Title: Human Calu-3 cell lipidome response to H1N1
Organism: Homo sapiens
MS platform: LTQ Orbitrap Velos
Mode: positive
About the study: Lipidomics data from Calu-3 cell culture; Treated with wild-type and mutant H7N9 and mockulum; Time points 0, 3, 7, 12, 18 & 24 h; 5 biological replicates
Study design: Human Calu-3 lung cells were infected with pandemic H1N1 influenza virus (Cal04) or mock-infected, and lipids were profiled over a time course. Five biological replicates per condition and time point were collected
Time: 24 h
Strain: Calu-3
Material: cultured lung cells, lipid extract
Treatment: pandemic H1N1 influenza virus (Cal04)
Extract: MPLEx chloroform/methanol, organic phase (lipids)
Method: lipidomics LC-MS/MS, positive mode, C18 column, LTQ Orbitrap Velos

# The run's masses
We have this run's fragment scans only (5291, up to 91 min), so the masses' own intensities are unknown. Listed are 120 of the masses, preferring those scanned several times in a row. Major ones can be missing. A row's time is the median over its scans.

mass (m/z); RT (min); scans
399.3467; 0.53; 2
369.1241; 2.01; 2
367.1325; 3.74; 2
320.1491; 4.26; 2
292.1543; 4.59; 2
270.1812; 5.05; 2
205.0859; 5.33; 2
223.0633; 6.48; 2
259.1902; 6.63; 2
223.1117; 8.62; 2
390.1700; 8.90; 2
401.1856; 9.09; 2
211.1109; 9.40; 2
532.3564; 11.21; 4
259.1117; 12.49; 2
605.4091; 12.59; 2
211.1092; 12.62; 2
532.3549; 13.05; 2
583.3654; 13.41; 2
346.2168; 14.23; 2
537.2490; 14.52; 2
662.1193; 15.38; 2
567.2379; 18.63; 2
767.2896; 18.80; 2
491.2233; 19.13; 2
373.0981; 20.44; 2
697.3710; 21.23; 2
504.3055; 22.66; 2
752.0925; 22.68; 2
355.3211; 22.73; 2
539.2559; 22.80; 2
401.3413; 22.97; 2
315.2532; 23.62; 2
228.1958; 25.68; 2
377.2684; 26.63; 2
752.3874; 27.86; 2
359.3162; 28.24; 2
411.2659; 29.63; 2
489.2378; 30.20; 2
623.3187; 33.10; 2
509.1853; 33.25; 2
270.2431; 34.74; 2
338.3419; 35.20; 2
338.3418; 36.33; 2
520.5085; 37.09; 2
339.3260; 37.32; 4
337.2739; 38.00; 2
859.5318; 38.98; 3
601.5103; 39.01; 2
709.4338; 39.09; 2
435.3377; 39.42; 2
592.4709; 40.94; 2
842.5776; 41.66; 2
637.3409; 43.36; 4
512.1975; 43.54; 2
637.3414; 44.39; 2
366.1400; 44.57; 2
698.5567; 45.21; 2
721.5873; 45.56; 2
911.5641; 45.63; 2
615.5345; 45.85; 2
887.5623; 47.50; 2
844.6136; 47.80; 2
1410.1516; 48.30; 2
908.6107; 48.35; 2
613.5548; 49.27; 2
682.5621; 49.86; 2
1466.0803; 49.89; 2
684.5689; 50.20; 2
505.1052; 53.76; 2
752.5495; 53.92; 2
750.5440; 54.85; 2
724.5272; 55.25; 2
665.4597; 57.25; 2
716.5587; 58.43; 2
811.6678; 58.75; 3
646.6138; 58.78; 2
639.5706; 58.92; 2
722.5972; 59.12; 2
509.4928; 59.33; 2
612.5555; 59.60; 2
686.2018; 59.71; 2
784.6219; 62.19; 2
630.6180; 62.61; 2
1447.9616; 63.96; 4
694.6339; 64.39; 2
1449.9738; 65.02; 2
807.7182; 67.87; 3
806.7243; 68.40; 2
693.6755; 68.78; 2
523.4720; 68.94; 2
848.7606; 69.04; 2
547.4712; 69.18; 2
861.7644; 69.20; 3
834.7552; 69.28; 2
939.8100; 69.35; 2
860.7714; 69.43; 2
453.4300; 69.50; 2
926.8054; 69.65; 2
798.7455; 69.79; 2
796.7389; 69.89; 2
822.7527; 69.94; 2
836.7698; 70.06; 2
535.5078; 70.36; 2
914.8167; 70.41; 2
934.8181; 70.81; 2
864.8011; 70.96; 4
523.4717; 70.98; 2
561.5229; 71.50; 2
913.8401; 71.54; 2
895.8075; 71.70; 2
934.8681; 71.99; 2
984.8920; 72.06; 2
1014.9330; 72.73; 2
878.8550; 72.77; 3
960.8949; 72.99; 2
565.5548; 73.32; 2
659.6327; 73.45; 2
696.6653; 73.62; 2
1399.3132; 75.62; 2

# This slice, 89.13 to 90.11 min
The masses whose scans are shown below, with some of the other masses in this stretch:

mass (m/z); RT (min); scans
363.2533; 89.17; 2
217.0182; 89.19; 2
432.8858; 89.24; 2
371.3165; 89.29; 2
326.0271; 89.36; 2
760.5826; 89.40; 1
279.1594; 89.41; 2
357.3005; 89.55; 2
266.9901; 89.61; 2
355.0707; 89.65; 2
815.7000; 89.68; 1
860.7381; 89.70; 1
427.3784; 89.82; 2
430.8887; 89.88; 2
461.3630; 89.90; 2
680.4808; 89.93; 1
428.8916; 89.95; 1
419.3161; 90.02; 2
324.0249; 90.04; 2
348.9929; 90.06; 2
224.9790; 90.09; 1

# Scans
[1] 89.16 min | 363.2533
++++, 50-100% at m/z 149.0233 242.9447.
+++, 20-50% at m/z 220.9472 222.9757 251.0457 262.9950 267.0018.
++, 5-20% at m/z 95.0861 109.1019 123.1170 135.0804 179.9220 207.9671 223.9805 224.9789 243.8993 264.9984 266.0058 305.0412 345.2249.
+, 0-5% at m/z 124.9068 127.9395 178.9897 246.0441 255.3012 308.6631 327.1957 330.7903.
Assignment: Tentative composition C22H35O4+. Much of the strong signal is not assigned to this ion.

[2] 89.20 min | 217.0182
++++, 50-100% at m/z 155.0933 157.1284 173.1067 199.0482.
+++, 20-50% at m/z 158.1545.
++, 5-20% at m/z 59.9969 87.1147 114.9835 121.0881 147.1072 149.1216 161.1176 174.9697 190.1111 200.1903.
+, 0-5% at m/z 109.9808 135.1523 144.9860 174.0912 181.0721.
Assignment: No confident match or formula.

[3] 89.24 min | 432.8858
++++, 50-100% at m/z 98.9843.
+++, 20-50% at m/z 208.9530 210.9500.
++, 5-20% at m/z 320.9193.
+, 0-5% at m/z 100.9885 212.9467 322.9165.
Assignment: Reads as inorganic or metal-containing ion. Estimated probability 0.80.

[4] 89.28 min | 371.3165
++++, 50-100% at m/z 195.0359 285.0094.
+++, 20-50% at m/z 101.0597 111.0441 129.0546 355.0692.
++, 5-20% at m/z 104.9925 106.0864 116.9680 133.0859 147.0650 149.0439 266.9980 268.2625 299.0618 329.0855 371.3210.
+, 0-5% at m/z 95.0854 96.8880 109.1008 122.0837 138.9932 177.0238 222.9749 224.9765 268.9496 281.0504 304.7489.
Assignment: The ion is C22H43O4+. Much of the strong signal is not assigned to this ion.

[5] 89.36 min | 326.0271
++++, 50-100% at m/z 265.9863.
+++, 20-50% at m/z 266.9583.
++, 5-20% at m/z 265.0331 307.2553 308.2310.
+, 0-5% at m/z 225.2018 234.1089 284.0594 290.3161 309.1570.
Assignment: Reads as inorganic or metal-containing ion. This scan alone may not settle the call. Estimated probability 0.78.

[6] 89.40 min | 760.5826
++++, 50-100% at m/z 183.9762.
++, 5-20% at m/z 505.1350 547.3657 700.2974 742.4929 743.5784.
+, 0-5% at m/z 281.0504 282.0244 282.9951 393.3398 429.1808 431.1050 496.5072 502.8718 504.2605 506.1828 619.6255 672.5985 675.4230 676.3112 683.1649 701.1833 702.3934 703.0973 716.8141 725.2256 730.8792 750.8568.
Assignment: Tentative composition C42H83NO8P+. Estimated probability 0.56. Class: Glycerophospholipids.

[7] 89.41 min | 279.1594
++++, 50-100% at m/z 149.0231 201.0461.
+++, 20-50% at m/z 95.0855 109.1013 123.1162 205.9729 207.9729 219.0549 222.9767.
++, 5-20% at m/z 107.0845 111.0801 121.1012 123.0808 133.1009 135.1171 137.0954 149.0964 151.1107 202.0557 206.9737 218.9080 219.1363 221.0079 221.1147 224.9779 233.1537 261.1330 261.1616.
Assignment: The ion is C16H23O4+. Estimated probability 0.97. Class: Benzene and substituted derivatives.
Annotated peaks: 233.1537 C15H21O2+ (loss of CH2O2) | 151.1107 C10H15O+ | 149.0964 C10H13O+ | 149.0231 C8H5O3+ | 137.0954 C9H13O+ | 135.1171 C10H15+ | 133.1009 C10H13+ | 123.1162 C9H15+ | 123.0808 C8H11O+ | 121.1012 C9H13+ | 111.0801 C7H11O+ | 109.1013 C8H13+ | 107.0845 C8H11+ | 95.0855 C7H11+

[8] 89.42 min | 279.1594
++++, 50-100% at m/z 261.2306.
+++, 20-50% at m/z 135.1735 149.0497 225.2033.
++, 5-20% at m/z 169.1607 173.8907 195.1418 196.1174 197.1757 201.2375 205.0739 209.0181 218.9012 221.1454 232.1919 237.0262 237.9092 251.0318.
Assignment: The ion is C16H23O4+. This scan alone may not settle the call.

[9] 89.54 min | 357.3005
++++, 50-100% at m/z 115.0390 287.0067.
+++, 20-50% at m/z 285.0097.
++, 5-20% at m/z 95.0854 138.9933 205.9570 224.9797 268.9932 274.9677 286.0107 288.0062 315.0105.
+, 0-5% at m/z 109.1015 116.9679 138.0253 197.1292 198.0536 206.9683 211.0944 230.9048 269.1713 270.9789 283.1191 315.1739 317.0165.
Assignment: Ion C21H41O4+, likely [M+H]+ of C21H40O4; structure open. Much of the strong signal is not assigned to this ion.

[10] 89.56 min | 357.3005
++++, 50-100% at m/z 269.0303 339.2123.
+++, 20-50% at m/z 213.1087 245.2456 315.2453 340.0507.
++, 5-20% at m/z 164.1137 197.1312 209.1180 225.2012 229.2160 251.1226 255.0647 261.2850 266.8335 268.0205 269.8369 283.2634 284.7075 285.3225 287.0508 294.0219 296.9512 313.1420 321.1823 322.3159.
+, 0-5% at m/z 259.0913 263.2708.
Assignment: Tentative composition C21H41O4+. This scan alone may not settle the call.

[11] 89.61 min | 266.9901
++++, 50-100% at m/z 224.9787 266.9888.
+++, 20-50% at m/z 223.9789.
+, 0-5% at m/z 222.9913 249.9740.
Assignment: Reads as inorganic or metal-containing ion. Estimated probability 0.80.

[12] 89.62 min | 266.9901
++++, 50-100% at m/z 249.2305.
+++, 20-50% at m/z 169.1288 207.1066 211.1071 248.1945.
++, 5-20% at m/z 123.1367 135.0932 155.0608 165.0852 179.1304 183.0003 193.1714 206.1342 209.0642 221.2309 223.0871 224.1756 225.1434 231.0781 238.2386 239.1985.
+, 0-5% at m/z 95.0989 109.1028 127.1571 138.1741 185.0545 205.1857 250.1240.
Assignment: Reads as inorganic or metal-containing ion. This scan alone may not settle the call. Estimated probability 0.78.

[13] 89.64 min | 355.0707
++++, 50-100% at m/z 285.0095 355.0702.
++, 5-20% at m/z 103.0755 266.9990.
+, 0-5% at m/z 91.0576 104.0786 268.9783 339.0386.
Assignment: Reads as siloxane background ion. Estimated probability 0.95.

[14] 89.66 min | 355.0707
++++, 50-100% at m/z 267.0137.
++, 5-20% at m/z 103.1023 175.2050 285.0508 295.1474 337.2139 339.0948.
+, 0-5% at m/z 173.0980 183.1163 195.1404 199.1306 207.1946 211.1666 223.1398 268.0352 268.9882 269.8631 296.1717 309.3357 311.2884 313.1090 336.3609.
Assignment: Reads as siloxane background ion. This scan alone may not settle the call. Estimated probability 0.93.

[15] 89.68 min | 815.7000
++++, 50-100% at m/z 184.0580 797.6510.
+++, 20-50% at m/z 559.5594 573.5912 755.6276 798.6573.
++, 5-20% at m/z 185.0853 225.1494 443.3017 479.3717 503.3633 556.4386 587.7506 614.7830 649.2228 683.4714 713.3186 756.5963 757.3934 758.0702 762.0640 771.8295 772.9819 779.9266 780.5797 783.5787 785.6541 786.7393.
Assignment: Tentative composition C47H96N2O6P+.

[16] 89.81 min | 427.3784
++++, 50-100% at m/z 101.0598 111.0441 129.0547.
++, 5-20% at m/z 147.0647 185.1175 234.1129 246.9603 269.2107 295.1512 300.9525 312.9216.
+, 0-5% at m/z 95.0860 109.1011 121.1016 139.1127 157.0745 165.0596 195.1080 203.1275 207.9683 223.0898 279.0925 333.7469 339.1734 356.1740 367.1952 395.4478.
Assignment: Ion C26H51O4+, likely [M+H]+ of C26H50O4; structure open. Estimated probability 0.96. Class: Fatty Acyls.
Annotated peaks: 269.2107 C16H29O3+ | 203.1275 C10H19O4+ | 185.1175 C10H17O3+ | 147.0647 C6H11O4+ | 129.0547 C6H9O3+ | 111.0441 C6H7O2+ | 109.1011 C8H13+ | 101.0598 C5H9O2+
Structure candidates for C26H50O4 [M+H]+, most likely first: 21% bis(8-methylnonyl) hexanedioate, CC(C)CCCCCCCOC(=O)CCCCC(=O)OCCCCCCCC(C)C | 8% didecyl hexanedioate, CCCCCCCCCCOC(=O)CCCCC(=O)OCCCCCCCCCC | 3% bis(5-methyl-2-propan-2-ylhexyl) hexanedioate, CC(C)CCC(COC(=O)CCCCC(=O)OCC(CCC(C)C)C(C)C)C(C)C | 68% none of these

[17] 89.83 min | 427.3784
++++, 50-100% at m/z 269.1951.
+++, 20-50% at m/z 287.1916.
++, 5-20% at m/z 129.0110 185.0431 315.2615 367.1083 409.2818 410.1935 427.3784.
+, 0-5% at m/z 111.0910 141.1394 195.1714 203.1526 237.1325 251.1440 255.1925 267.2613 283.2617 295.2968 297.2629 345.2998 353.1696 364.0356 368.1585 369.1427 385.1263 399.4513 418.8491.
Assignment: The ion is C26H51O4+. This scan alone may not settle the call. Much of the strong signal is not assigned to this ion.

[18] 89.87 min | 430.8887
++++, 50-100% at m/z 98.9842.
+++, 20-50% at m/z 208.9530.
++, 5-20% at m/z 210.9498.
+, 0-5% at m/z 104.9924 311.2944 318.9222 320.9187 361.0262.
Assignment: Reads as inorganic or metal-containing ion. Estimated probability 0.80.

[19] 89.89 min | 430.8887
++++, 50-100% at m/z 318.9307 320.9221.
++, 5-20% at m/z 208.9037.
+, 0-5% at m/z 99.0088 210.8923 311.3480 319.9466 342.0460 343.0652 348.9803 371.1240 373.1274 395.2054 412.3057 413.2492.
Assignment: Formula candidates: C8H9BrNaO12S+, score 0.74. Top candidate: [M+Na]+ of C8H9BrO12S. Assuming C8H9BrNaO12S+: fragments: 320.9221 C7H7BrNaO8+, 318.9307 C6H8BrO10+.

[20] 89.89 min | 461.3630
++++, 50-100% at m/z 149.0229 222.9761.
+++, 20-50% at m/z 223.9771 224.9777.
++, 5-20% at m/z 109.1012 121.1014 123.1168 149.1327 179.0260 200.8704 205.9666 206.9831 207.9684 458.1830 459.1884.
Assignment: Tentative composition C29H49O4+. The call may need more than this one scan.

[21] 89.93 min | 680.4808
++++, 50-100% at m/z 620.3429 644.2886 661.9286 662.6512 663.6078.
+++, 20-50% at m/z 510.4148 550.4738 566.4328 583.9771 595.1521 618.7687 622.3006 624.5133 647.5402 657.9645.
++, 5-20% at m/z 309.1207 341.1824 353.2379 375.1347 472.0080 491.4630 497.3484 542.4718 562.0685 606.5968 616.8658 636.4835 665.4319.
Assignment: Tentative composition C42H67NO4P+. Another ion of the same compound would help confirm this.

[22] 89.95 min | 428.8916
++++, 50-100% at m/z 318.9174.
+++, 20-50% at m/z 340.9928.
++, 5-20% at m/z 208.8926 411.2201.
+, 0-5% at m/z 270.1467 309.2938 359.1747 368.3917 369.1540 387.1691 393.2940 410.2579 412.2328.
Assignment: The ion is C9H16Cl6O4P+. This scan alone may not settle the call.

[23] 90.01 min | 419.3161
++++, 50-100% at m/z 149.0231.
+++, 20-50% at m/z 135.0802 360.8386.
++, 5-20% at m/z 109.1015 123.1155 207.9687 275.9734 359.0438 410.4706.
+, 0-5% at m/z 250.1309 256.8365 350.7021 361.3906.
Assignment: Ion C26H43O4+, likely [M+H]+ of C26H42O4; structure open. Estimated probability 0.83.
Annotated peaks: 149.0231 C8H5O3+ | 135.0802 C9H11O+ | 109.1015 C8H13+

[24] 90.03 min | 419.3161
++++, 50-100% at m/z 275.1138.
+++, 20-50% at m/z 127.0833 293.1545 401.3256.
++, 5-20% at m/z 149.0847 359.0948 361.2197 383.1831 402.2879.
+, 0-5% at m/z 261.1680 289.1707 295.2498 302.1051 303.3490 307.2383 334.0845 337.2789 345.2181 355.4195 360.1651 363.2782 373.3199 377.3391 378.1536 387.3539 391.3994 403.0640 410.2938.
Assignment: Tentative composition C26H43O4+. This scan alone may not settle the call. Much of the strong signal is not assigned to this ion.

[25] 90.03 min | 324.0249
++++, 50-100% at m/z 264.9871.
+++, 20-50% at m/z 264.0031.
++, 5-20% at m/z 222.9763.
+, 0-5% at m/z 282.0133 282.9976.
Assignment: Mass differences fit C2H4O2 to 264.0031. Formula candidates: C8H16KNO8P+, score 0.08.

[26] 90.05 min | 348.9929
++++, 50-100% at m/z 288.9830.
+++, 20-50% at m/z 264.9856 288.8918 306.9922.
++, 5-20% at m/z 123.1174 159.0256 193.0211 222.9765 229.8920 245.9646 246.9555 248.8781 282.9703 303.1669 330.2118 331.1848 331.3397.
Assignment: Reads as inorganic or metal-containing ion. Estimated probability 0.80.

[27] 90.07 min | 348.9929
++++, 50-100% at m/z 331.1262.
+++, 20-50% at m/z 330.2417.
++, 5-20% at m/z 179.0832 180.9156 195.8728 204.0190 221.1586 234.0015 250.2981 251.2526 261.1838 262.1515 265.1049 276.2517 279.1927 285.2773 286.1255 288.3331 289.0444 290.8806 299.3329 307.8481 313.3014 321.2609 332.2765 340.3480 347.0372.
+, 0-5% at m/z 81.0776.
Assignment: Reads as inorganic or metal-containing ion. This scan alone may not settle the call. Estimated probability 0.78.

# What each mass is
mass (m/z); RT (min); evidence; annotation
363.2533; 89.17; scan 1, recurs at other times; tentatively C22H35O4+ (the spectrum may be mixed) (perhaps background, or a peak's tail)
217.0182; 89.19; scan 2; unknown
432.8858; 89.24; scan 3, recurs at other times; probably an inorganic or metal-containing ion (perhaps background, or a peak's tail)
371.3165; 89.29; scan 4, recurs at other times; probably C22H43O4+ (the spectrum may be mixed) (perhaps background, or a peak's tail)
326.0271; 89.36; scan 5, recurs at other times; probably an inorganic or metal-containing ion (perhaps background, or a peak's tail)
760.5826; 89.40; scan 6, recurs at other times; tentatively C42H83NO8P+ (perhaps background, or a peak's tail)
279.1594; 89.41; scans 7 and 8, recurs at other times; C16H23O4+ (perhaps background, or a peak's tail)
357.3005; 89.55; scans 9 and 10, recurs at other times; probably C21H40O4 [M+H]+ (the spectrum may be mixed) (perhaps background, or a peak's tail)
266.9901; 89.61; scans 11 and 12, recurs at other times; probably an inorganic or metal-containing ion (perhaps background, or a peak's tail)
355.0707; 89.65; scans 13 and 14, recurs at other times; probably a siloxane background ion (perhaps background, or a peak's tail)
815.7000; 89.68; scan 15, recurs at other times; tentatively C47H96N2O6P+ (perhaps background, or a peak's tail)
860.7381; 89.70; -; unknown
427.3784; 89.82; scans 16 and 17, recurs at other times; probably C26H50O4 [M+H]+ (perhaps background, or a peak's tail)
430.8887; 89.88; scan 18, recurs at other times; probably an inorganic or metal-containing ion (perhaps background, or a peak's tail)
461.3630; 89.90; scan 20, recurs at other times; tentatively C29H49O4+ (perhaps background, or a peak's tail)
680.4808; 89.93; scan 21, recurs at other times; tentatively C42H67NO4P+ (perhaps background, or a peak's tail)
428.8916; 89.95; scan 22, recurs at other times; probably C9H16Cl6O4P+ (perhaps background, or a peak's tail)
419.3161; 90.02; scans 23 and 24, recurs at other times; probably C26H42O4 [M+H]+ (perhaps background, or a peak's tail)
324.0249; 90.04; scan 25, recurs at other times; unknown (perhaps background, or a peak's tail)
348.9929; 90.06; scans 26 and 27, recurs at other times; probably an inorganic or metal-containing ion (perhaps background, or a peak's tail)
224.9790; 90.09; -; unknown